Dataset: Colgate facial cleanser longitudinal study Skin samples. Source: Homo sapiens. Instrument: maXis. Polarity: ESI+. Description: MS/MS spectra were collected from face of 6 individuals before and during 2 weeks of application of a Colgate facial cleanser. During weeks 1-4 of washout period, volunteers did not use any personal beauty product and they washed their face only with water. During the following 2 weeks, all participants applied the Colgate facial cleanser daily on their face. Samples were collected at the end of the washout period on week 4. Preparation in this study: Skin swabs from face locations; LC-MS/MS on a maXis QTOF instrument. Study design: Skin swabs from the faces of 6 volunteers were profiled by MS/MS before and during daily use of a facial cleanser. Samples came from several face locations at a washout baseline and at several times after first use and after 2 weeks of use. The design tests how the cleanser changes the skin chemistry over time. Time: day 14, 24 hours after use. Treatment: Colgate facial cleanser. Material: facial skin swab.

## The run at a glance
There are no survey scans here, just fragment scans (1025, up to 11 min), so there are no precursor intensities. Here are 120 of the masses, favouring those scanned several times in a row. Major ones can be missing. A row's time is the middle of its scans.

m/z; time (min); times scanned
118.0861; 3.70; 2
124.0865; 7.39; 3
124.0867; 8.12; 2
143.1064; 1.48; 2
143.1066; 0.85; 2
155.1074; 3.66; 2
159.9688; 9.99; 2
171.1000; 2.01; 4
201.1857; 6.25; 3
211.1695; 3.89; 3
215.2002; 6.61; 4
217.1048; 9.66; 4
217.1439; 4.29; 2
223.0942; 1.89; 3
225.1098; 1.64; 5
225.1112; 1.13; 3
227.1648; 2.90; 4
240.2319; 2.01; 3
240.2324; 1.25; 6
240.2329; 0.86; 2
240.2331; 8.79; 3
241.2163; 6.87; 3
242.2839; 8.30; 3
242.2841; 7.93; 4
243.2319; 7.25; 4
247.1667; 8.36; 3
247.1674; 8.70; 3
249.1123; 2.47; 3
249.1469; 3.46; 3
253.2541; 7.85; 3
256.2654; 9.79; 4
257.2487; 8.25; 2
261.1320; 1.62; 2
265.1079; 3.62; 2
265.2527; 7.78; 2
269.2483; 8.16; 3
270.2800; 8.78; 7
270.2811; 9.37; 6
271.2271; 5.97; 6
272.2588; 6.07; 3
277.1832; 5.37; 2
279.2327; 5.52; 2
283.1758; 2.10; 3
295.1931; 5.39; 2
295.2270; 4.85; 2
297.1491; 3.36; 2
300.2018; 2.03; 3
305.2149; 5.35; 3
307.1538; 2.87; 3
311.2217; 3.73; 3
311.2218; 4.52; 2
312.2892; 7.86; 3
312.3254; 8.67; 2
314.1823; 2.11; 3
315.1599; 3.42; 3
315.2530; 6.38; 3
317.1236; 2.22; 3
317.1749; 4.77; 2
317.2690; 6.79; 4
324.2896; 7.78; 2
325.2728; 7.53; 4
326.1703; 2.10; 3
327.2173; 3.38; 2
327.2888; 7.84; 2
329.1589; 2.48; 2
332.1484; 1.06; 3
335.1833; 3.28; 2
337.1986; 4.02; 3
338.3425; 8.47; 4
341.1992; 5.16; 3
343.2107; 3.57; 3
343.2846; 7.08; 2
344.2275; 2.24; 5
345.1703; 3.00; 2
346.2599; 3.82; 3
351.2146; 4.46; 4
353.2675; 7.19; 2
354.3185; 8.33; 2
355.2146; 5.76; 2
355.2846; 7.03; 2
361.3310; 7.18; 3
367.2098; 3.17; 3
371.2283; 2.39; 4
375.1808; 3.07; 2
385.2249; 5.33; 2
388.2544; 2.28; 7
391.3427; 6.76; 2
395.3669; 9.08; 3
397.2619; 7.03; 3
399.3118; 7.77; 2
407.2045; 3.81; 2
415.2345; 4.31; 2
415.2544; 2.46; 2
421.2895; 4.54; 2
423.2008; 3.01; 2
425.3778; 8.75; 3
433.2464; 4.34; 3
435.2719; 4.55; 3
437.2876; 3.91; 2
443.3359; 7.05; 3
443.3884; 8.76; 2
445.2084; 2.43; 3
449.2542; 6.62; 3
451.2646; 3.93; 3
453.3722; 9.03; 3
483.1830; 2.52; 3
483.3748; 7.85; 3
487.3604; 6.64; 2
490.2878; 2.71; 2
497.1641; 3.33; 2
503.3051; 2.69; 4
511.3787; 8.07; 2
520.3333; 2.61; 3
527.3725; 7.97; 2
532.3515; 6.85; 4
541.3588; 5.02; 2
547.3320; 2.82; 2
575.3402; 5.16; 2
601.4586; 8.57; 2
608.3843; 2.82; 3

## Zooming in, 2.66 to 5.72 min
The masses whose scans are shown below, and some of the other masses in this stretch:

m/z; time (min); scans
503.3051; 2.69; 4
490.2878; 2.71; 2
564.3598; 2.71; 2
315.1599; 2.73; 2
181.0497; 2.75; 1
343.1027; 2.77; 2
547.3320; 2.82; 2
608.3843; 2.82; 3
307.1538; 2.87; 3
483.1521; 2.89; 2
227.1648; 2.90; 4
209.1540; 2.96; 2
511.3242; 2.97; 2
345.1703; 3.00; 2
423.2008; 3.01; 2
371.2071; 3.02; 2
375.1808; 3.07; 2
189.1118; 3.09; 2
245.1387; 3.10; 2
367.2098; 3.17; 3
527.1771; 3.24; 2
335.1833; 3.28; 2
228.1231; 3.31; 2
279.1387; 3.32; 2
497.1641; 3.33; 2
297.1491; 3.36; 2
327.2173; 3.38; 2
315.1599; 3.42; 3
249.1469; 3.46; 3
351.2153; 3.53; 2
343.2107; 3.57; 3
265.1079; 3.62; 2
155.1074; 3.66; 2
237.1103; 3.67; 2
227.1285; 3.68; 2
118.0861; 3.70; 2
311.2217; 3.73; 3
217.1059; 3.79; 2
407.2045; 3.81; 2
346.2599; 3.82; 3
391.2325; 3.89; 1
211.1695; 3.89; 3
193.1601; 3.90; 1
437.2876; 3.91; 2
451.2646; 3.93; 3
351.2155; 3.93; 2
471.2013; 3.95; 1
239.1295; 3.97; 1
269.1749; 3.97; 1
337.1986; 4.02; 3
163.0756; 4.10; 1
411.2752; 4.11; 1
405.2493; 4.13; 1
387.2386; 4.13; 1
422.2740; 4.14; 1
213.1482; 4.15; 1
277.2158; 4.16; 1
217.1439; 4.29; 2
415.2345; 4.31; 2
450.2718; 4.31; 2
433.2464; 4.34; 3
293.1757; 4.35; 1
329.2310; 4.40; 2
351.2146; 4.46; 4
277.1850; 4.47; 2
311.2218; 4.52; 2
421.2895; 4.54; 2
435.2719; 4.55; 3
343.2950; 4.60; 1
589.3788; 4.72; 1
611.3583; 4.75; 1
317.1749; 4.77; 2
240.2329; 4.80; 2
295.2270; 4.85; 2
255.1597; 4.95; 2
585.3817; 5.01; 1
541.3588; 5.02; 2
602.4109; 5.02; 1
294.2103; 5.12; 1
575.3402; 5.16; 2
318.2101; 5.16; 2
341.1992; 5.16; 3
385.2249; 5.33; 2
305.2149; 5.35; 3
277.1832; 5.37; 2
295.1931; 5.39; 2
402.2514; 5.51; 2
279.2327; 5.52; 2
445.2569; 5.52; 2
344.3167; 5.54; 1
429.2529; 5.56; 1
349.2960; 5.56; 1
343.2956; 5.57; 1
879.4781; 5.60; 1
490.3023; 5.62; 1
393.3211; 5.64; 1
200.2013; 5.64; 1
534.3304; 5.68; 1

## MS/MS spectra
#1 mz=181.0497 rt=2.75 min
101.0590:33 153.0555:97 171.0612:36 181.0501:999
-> C9H9O4+; most likely C9H8O4 as [M+H]+. No structure assigned. Confidence 0.91.
Structure candidates for C9H8O4 [M+H]+, most likely first: COc1cc2c(cc1C=O)OCO2 (0.07); (4-acetyl-3-hydroxyphenyl) formate, CC(=O)c1ccc(OC=O)cc1O (0.03); something else (0.90)
Peak formulas, by exact mass: 181.0501 C9H9O4+ precursor; 153.0555 C8H9O3+ loss of CO

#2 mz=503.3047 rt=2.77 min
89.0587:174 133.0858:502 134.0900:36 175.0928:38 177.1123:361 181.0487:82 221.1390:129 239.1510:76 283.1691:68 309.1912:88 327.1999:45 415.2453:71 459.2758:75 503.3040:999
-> C22H46O12, seen as [M+H]+; assigned to undecaethylene glycol, OCCOCCOCCOCCOCCOCCOCCOCCOCCOCCOCCO. Confidence 0.91. Likely class: Organooxygen compounds.
Structure candidates for C22H46O12 [M+H]+, most likely first: undecaethylene glycol, OCCOCCOCCOCCOCCOCCOCCOCCOCCOCCOCCO (0.91); something else (0.09)
Peak formulas, by exact mass: 503.3040 C22H47O12+ precursor; 459.2758 C20H43O11+ loss of C2H4O; 327.1999 C14H31O8+ (*OCCOCCOCCOCCOCCOCCOCCO); 309.1912 C14H29O7+ (*CCOCCOCCOCCOCCOCCOCCO); 221.1390 C10H21O5+ (*CCOCCOCCOCCOCCO); 181.0487 C9H9O4+; 177.1123 C8H17O4+ (*CCOCCOCCOCCO); 133.0858 C6H13O3+ (*CCOCCOCCO); 89.0587 C4H9O2+ (*CCOCCO)

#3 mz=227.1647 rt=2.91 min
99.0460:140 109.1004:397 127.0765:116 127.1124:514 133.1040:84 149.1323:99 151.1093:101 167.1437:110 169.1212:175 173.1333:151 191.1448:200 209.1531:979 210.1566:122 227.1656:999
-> Ion formula C13H23O3+; adduct and structure open. Confidence 1.00.
Peak formulas, by exact mass: 227.1656 C13H23O3+ precursor; 209.1531 C13H21O2+ loss of H2O; 173.1333 C13H17+ loss of 3 H2O; 169.1212 C10H17O2+ loss of C3H6O; 167.1437 C11H19O+ loss of C2H4O2; 149.1323 C11H17+ loss of C2H6O3; 127.1124 C8H15O+; 127.0765 C7H11O2+; 109.1004 C8H13+

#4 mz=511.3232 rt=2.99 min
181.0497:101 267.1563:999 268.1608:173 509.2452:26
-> Ion formula C26H48NaO8+; adduct and structure open. Confidence 0.98.
Peak formulas, by exact mass: 267.1563 C13H24NaO4+; 181.0497 C9H9O4+

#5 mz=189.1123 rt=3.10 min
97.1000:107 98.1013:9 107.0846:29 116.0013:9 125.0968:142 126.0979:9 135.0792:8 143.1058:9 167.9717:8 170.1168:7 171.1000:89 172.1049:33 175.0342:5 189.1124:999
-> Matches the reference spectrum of Azelaic acid. Formula C9H16O4, ion [M+H]+, structure O=C(O)CCCCCCCC(=O)O.
Peak formulas, by exact mass: 189.1124 C9H17O4+ precursor; 171.1000 C9H15O3+ loss of H2O; 143.1058 C8H15O2+ loss of CH2O2; 135.0792 C9H11O+ loss of 3 H2O; 125.0968 C8H13O+ loss of CH2O2 + H2O; 107.0846 C8H11+; 97.1000 C7H13+ loss of C2H4O4

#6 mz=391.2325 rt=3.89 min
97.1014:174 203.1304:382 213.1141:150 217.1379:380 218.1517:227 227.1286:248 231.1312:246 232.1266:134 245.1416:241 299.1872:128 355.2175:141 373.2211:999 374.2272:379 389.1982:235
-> Ion formula C19H35O8+; adduct and structure open. This scan alone may not settle the call.

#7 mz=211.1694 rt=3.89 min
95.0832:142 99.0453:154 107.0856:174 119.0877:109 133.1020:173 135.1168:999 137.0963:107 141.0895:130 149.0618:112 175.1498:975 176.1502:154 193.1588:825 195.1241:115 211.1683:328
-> C13H23O2+; most likely C13H22O2 as [M+H]+. No structure assigned. Confidence 0.89.
Peak formulas, by exact mass: 211.1683 C13H23O2+ precursor; 193.1588 C13H21O+ loss of H2O; 141.0895 C8H13O2+ loss of C5H10; 137.0963 C9H13O+ loss of C4H10O; 135.1168 C10H15+ loss of C3H8O2; 133.1020 C10H13+; 107.0856 C8H11+

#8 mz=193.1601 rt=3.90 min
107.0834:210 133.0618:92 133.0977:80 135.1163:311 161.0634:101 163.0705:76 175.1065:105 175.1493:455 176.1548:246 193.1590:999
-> Appears at about the same time as scan 7, and the two masses fit one molecule, C13H22O2, as [M+H]+ there and [M+H-H2O]+ here. That would make the ion C13H21O+.
Structure candidates for C13H20O [M+H]+, most likely first: Ionone, CC(=O)C=CC1C(C)=CCCC1(C)C (0.08); 1-(3-methyl-6-prop-1-en-2-ylcyclohex-2-en-1-yl)propan-2-one, C=C(C)C1CCC(C)=CC1CC(C)=O (0.04); pseudoionone, CC(=O)C=CC=C(C)CCC=C(C)C (0.03); something else (0.85)
Peak formulas, by exact mass: 193.1590 C13H21O+ precursor; 175.1493 C13H19+ loss of H2O; 135.1163 C10H15+ loss of C3H6O

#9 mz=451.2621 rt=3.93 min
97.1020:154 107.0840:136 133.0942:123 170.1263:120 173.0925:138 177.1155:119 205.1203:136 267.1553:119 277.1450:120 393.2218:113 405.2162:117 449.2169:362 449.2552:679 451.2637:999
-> Low-mass fragments fit 97.1020 C7H13+.

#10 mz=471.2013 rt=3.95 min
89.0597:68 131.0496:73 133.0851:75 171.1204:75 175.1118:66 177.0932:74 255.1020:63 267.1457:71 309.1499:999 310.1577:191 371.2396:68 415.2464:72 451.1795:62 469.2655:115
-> Tentative composition C26H31O8+. Confidence 0.81.
Peak formulas, by exact mass: 309.1499 C20H21O3+; 255.1020 C16H15O3+; 175.1118 C12H15O+; 133.0851 C6H13O3+; 131.0496 C9H7O+; 89.0597 C4H9O2+

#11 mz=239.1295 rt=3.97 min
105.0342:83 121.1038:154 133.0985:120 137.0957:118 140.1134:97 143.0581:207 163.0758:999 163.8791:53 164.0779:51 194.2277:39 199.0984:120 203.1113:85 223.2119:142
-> C13H19O4+; most likely C13H18O4 as [M+H]+. No structure assigned. This scan alone may not settle the call. Confidence 0.89.
Structure candidates for C13H18O4 [M+H]+, most likely first: 1-(2-hydroxypropoxy)propan-2-yl benzoate, CC(O)COCC(C)OC(=O)c1ccccc1 (0.29); 3-(3-hydroxypropoxy)propyl benzoate, O=C(OCCCOCCCO)c1ccccc1 (0.10); 2-(2-hydroxypropoxy)propyl benzoate, CC(O)COC(C)COC(=O)c1ccccc1 (0.05); 1-(1-hydroxypropan-2-yloxy)propan-2-yl benzoate, CC(CO)OCC(C)OC(=O)c1ccccc1 (0.05); 2-(1-hydroxypropan-2-yloxy)propyl benzoate, CC(CO)OC(C)COC(=O)c1ccccc1 (0.03); something else (0.48)
Peak formulas, by exact mass: 163.0758 C10H11O2+ loss of C3H8O2; 137.0957 C9H13O+; 105.0342 C7H5O+

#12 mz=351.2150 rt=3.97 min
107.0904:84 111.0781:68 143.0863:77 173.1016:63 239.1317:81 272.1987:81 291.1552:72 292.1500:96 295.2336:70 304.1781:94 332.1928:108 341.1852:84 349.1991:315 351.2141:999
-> Ion formula C20H31O5+; adduct and structure open. This scan alone may not settle the call.

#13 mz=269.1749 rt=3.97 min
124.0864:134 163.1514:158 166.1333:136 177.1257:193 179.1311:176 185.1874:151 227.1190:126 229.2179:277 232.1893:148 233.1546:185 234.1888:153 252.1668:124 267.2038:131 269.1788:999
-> Neutral losses: 2 H2O to 233.1546.

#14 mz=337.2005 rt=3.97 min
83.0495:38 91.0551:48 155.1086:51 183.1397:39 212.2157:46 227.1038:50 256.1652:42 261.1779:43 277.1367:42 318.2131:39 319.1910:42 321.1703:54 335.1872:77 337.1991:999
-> Neutral losses: H2O to 319.1910. Low-mass fragments fit 91.0551 C7H7+. Commonly read as 91.0551 (benzyl or tropylium), though other structures fit.

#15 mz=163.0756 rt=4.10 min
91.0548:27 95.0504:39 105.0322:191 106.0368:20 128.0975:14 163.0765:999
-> Ion formula C10H11O2+; adduct and structure open. Confidence 1.00.
Structure candidates, most likely first: Allyl benzoate, C=CCOC(=O)c1ccccc1 as [M+H]+ (0.29); Benzoylacetone, CC(=O)CC(=O)c1ccccc1 as [M+H]+ (0.24); 3-hydroxypropyl benzoate, O=C(OCCCO)c1ccccc1 as [M+H-H2O]+ (0.04); cyclopropyl benzoate, O=C(OC1CC1)c1ccccc1 as [M+H]+ (0.03); something else (0.40)
Peak formulas, by exact mass: 163.0765 C10H11O2+ precursor; 105.0322 C7H5O+ loss of C3H6O; 91.0548 C7H7+ loss of C3H4O2

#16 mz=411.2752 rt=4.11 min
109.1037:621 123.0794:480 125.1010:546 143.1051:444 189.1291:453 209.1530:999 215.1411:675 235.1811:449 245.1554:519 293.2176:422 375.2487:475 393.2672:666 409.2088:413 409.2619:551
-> Tentative composition C23H39O6+. This scan alone may not settle the call. Much of the strong signal is not assigned to this ion.

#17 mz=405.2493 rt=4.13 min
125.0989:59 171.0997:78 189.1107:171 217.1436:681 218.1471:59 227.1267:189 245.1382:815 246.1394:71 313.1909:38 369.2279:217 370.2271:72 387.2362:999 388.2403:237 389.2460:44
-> Tentative composition C20H37O8+.
Peak formulas, by exact mass: 387.2362 C20H35O7+ loss of H2O; 369.2279 C20H33O6+ loss of 2 H2O; 245.1382 C12H21O5+; 227.1267 C12H19O4+; 217.1436 C11H21O4+; 189.1107 C9H17O4+

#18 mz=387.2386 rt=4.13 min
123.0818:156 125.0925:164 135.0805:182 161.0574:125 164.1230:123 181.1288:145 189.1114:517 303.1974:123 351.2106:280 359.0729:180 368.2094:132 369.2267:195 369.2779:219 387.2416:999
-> Neutral losses: H2O to 369.2267.

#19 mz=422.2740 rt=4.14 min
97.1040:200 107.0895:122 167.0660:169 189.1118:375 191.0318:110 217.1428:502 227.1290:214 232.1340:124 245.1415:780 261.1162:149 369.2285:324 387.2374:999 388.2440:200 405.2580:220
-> Tentative composition C20H40NO8+. Confidence 0.58.
Peak formulas, by exact mass: 387.2374 C20H35O7+ loss of H2O + NH3; 369.2285 C20H33O6+ loss of 2 H2O + NH3; 232.1340 C14H18NO2+; 227.1290 C12H19O4+; 217.1428 C11H21O4+; 189.1118 C9H17O4+

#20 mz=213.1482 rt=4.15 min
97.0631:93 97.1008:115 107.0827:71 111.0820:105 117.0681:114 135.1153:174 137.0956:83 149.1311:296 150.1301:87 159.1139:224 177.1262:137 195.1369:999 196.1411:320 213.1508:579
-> Neutral losses: H2O to 195.1369, 2 H2O to 177.1262. Low-mass fragments fit 97.1008 C7H13+.

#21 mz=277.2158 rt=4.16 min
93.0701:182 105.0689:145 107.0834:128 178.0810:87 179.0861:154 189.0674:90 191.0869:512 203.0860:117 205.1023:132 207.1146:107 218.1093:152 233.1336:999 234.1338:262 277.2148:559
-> Tentative composition C18H29O2+. Much of the strong signal is not assigned to this ion.

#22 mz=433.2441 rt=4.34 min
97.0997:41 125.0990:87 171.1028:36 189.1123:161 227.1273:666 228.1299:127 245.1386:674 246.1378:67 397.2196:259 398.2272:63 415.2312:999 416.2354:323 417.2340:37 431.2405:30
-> Tentative composition C21H37O9+.
Peak formulas, by exact mass: 415.2312 C21H35O8+ loss of H2O; 397.2196 C21H33O7+ loss of 2 H2O; 245.1386 C12H21O5+; 227.1273 C12H19O4+; 189.1123 C9H17O4+; 97.0997 C7H13+

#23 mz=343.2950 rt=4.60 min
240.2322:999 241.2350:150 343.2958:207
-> Ion formula C19H39N2O3+; adduct and structure open. Confidence 1.00.
Peak formulas, by exact mass: 343.2958 C19H39N2O3+ precursor; 240.2322 C15H30NO+

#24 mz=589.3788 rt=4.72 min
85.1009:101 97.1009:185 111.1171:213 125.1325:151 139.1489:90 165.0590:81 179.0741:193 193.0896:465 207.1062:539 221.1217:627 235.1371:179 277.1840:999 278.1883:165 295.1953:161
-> Ion formula C28H61O8S2+; adduct and structure open. Confidence 0.96.
Peak formulas, by exact mass: 295.1953 C14H31O4S+; 277.1840 C14H29O3S+; 235.1371 C11H23O3S+; 221.1217 C10H21O3S+; 207.1062 C9H19O3S+; 193.0896 C8H17O3S+; 179.0741 C7H15O3S+; 165.0590 C6H13O3S+; 139.1489 C10H19+; 125.1325 C9H17+; 111.1171 C8H15+; 97.1009 C7H13+; 85.1009 C6H13+

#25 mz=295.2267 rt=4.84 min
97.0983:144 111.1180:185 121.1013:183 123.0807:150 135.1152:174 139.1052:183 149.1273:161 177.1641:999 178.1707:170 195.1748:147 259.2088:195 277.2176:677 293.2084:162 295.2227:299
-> Ion formula C18H31O3+; adduct and structure open. Confidence 0.98.
Peak formulas, by exact mass: 277.2176 C18H29O2+ loss of H2O; 195.1748 C13H23O+; 177.1641 C13H21+; 123.0807 C8H11O+; 121.1013 C9H13+; 111.1180 C8H15+

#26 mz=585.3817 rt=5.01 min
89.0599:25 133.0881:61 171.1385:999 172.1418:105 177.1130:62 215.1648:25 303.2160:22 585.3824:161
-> Tentatively CCCCCCCC(=O)OCCOCCOCCOCCOCCOCCOCCOCCOCCOCCO (C28H56O12, [M+H]+). Confidence 0.55.
Structure candidates for C28H56O12 [M+H]+, most likely first: CCCCCCCC(=O)OCCOCCOCCOCCOCCOCCOCCOCCOCCOCCO (0.55); CCCCC(CC)C(=O)OCCOCCOCCOCCOCCOCCOCCOCCOCCOCCO (0.11); something else (0.34)
Peak formulas, by exact mass: 585.3824 C28H57O12+ precursor; 177.1130 C8H17O4+; 171.1385 C10H19O2+

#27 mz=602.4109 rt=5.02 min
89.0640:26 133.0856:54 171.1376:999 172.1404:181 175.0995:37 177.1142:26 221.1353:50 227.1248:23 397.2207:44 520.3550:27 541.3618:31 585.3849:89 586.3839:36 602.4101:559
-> Elutes with scan 26, and the two masses fit one molecule, C28H56O12, as [M+H]+ there and [M+NH4]+ here. The ion is then C28H60NO12+.
Peak formulas, by exact mass: 602.4101 C28H60NO12+ precursor; 585.3849 C28H57O12+ loss of NH3; 171.1376 C10H19O2+; 133.0856 C6H13O3+

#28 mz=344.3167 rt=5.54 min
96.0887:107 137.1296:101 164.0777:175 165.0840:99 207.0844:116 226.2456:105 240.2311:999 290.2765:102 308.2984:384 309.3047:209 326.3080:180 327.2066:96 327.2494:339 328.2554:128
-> Tentative composition C20H42NO3+.

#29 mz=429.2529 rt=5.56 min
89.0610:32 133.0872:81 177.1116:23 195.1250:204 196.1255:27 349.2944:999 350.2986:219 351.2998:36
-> Tentative composition C19H41O8S+. This ion alone may not settle the call. Confidence 0.58.
Peak formulas, by exact mass: 349.2944 C19H41O5+ loss of SO3

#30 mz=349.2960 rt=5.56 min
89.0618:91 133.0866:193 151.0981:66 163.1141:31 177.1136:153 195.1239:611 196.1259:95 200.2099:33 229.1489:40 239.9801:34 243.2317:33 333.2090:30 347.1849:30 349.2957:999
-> C19H41O5+; most likely C19H40O5 as [M+H]+. No structure assigned. This scan alone may not settle the call. Confidence 0.88.
Structure candidates for C19H40O5 [M+H]+, most likely first: 2-[2-[2-(2-undecoxyethoxy)ethoxy]ethoxy]ethanol, CCCCCCCCCCCOCCOCCOCCOCCO (0.31); 2-[2-[2-[2-(2-methyldecoxy)ethoxy]ethoxy]ethoxy]ethanol, CCCCCCCCC(C)COCCOCCOCCOCCO (0.03); something else (0.66)
Peak formulas, by exact mass: 349.2957 C19H41O5+ precursor; 243.2317 C15H31O2+; 195.1239 C8H19O5+

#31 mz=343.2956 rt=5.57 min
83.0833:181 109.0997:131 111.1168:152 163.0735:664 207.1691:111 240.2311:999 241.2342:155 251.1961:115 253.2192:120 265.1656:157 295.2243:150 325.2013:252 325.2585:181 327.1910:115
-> Tentative composition C19H39N2O3+. Much of the strong signal is not assigned to this ion.

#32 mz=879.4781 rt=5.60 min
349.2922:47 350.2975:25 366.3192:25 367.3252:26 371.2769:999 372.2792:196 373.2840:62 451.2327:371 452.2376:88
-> Tentative composition C38H80NaO16S2+. Confidence 0.50.

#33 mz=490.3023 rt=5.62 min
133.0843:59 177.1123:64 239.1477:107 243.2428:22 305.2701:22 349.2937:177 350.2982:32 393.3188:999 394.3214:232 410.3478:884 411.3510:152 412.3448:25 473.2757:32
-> C21H48NO9S+; most likely C21H44O9S as [M+NH4]+. No structure assigned. Confidence 0.93. Likely class: Organic sulfuric acids and derivatives.
Structure candidates for C21H44O9S [M+NH4]+, most likely first: CCCCCCCCCCCOCCOCCOCCOCCOCCOS(=O)(=O)O (in silico) (0.17); something else (0.83)
Peak formulas, by exact mass: 393.3188 C21H45O6+ loss of H3NO3S; 349.2937 C19H41O5+; 177.1123 C8H17O4+

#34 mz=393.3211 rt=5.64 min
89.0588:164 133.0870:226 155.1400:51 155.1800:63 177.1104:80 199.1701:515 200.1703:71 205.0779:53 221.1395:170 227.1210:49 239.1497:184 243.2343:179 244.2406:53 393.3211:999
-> C21H45O6+; most likely C21H44O6 as [M+H]+. No structure assigned. This scan alone may not settle the call. Confidence 0.88.
Structure candidates for C21H44O6 [M+H]+, most likely first: 2-[2-[2-[2-(2-undecoxyethoxy)ethoxy]ethoxy]ethoxy]ethanol, CCCCCCCCCCCOCCOCCOCCOCCOCCO (0.31); CCCCCCCC(C)CCOCCOCCOCCOCCOCCO (0.07); CCCCCCC(C)CCCOCCOCCOCCOCCOCCO (0.04); CCCC(C)CCCCCCOCCOCCOCCOCCOCCO (0.04); something else (0.54)
Peak formulas, by exact mass: 393.3211 C21H45O6+ precursor; 239.1497 C10H23O6+; 199.1701 C12H23O2+; 155.1800 C11H23+

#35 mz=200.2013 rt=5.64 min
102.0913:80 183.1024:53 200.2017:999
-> C12H26NO+; most likely C12H25NO as [M+H]+. No structure assigned. This scan alone may not settle the call. Confidence 0.80.
Structure candidates for C12H25NO [M+H]+, most likely first: Dodecanamide, CCCCCCCCCCCC(N)=O (0.23); something else (0.77)
Peak formulas, by exact mass: 200.2017 C12H26NO+ precursor; 102.0913 C5H12NO+ loss of C7H14

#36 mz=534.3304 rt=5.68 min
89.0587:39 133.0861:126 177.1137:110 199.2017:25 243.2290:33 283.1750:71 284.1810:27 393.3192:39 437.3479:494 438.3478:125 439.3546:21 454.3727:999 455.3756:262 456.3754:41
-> C23H52NO10S+; most likely C23H48O10S as [M+NH4]+. No structure assigned.

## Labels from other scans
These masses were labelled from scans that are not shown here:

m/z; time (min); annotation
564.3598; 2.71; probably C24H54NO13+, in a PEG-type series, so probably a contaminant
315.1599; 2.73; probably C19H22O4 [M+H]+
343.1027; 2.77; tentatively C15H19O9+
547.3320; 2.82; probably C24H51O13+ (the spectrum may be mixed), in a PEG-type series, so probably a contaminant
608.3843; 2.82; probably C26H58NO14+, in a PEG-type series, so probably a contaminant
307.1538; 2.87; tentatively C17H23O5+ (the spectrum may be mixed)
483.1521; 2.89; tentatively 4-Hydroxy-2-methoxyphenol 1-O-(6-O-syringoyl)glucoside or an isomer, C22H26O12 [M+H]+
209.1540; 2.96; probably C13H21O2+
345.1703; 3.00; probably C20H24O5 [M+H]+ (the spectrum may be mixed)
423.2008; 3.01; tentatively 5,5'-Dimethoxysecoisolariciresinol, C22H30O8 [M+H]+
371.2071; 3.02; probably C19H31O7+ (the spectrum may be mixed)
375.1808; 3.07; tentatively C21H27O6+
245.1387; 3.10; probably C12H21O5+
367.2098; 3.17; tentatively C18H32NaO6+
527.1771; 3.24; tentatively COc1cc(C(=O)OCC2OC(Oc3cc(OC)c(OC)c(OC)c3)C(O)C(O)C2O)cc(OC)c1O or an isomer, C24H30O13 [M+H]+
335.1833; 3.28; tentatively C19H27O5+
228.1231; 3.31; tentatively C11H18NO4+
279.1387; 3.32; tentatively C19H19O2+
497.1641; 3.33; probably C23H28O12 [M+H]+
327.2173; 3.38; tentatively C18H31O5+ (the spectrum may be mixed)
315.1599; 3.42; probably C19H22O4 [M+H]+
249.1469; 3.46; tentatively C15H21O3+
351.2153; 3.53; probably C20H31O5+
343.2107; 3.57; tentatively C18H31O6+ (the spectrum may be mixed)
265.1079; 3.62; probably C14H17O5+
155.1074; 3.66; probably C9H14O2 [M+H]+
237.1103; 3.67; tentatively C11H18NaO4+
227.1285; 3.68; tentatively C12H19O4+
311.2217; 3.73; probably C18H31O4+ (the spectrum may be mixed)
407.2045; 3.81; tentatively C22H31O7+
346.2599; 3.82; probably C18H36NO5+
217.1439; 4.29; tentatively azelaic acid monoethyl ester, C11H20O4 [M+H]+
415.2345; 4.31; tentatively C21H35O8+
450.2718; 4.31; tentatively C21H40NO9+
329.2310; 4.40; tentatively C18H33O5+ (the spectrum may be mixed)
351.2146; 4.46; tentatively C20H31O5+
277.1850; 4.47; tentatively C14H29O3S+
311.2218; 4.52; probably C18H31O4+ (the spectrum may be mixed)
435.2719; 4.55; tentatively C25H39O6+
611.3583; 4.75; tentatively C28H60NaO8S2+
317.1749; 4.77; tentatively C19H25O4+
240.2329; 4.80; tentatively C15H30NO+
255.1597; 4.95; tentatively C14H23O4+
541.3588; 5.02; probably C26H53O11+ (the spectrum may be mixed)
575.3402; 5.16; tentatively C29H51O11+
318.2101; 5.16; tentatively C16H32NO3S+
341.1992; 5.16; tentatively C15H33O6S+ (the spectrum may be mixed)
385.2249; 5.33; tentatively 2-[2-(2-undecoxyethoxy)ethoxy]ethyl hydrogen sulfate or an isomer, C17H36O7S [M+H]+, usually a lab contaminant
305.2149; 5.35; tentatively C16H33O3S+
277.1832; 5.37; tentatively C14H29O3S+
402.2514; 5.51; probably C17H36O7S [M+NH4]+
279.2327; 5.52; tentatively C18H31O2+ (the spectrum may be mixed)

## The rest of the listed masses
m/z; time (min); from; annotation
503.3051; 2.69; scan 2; undecaethylene glycol, C22H46O12 [M+H]+, usually a lab contaminant
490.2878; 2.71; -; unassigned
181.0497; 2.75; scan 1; probably C9H8O4 [M+H]+
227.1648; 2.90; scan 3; C13H23O3+
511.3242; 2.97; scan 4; C26H48NaO8+
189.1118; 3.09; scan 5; putatively Azelaic acid, C9H16O4 [M+H]+
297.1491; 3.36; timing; probably [M+H-H2O]+ of the molecule that gives 315.1599 (C19H22O4)
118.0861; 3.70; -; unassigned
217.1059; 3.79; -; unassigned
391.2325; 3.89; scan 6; probably C19H35O8+
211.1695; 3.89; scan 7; probably C13H22O2 [M+H]+
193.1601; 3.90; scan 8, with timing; probably [M+H-H2O]+ of the molecule that gives 211.1695 (C13H22O2)
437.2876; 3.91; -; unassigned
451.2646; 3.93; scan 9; unassigned
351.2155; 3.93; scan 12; probably C20H31O5+
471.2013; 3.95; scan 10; tentatively C26H31O8+
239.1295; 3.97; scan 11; probably C13H18O4 [M+H]+
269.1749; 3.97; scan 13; unassigned
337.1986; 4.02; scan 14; unassigned
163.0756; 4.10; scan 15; C10H11O2+
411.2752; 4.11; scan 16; tentatively C23H39O6+ (the spectrum may be mixed)
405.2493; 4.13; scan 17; tentatively C20H37O8+
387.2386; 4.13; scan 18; unassigned
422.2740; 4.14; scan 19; tentatively C20H40NO8+
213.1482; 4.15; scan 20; unassigned
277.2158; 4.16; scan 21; tentatively C18H29O2+ (the spectrum may be mixed)
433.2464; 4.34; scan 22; tentatively C21H37O9+
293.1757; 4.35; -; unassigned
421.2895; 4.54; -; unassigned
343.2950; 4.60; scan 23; C19H39N2O3+
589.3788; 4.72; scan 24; C28H61O8S2+
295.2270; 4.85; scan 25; C18H31O3+
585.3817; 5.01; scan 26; tentatively CCCCCCCC(=O)OCCOCCOCCOCCOCCOCCOCCOCCOCCOCCO, C28H56O12 [M+H]+, usually a lab contaminant
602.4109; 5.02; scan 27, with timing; probably [M+NH4]+ of the molecule that gives 585.3817 (tentatively CCCCCCCC(=O)OCCOCCOCCOCCOCCOCCOCCOCCOCCOCCO), usually a lab contaminant
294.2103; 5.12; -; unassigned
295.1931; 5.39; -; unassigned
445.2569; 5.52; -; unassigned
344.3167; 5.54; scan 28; tentatively C20H42NO3+
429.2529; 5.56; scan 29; tentatively C19H41O8S+
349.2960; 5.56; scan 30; probably C19H40O5 [M+H]+
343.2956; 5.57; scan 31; tentatively C19H39N2O3+ (the spectrum may be mixed)
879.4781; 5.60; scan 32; tentatively C38H80NaO16S2+
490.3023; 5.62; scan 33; probably C21H44O9S [M+NH4]+
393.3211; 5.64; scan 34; probably C21H44O6 [M+H]+
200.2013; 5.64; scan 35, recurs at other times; probably C12H25NO [M+H]+ (perhaps background, or a peak's tail)
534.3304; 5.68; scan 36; probably C23H48O10S [M+NH4]+

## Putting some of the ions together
- At 3.42 min, 2 masses probably come from one molecule, C19H22O4: 315.1599 [M+H]+ and 297.1491 [M+H-H2O]+.
- At 3.89 min, 2 masses probably come from one molecule, C13H22O2: 211.1695 [M+H]+ and 193.1601 [M+H-H2O]+.
- At 5.01 min, 2 masses probably come from one molecule, tentatively CCCCCCCC(=O)OCCOCCOCCOCCOCCOCCOCCOCCOCCOCCO (C28H56O12), usually a lab contaminant: 585.3817 [M+H]+ and 602.4109 [M+NH4]+.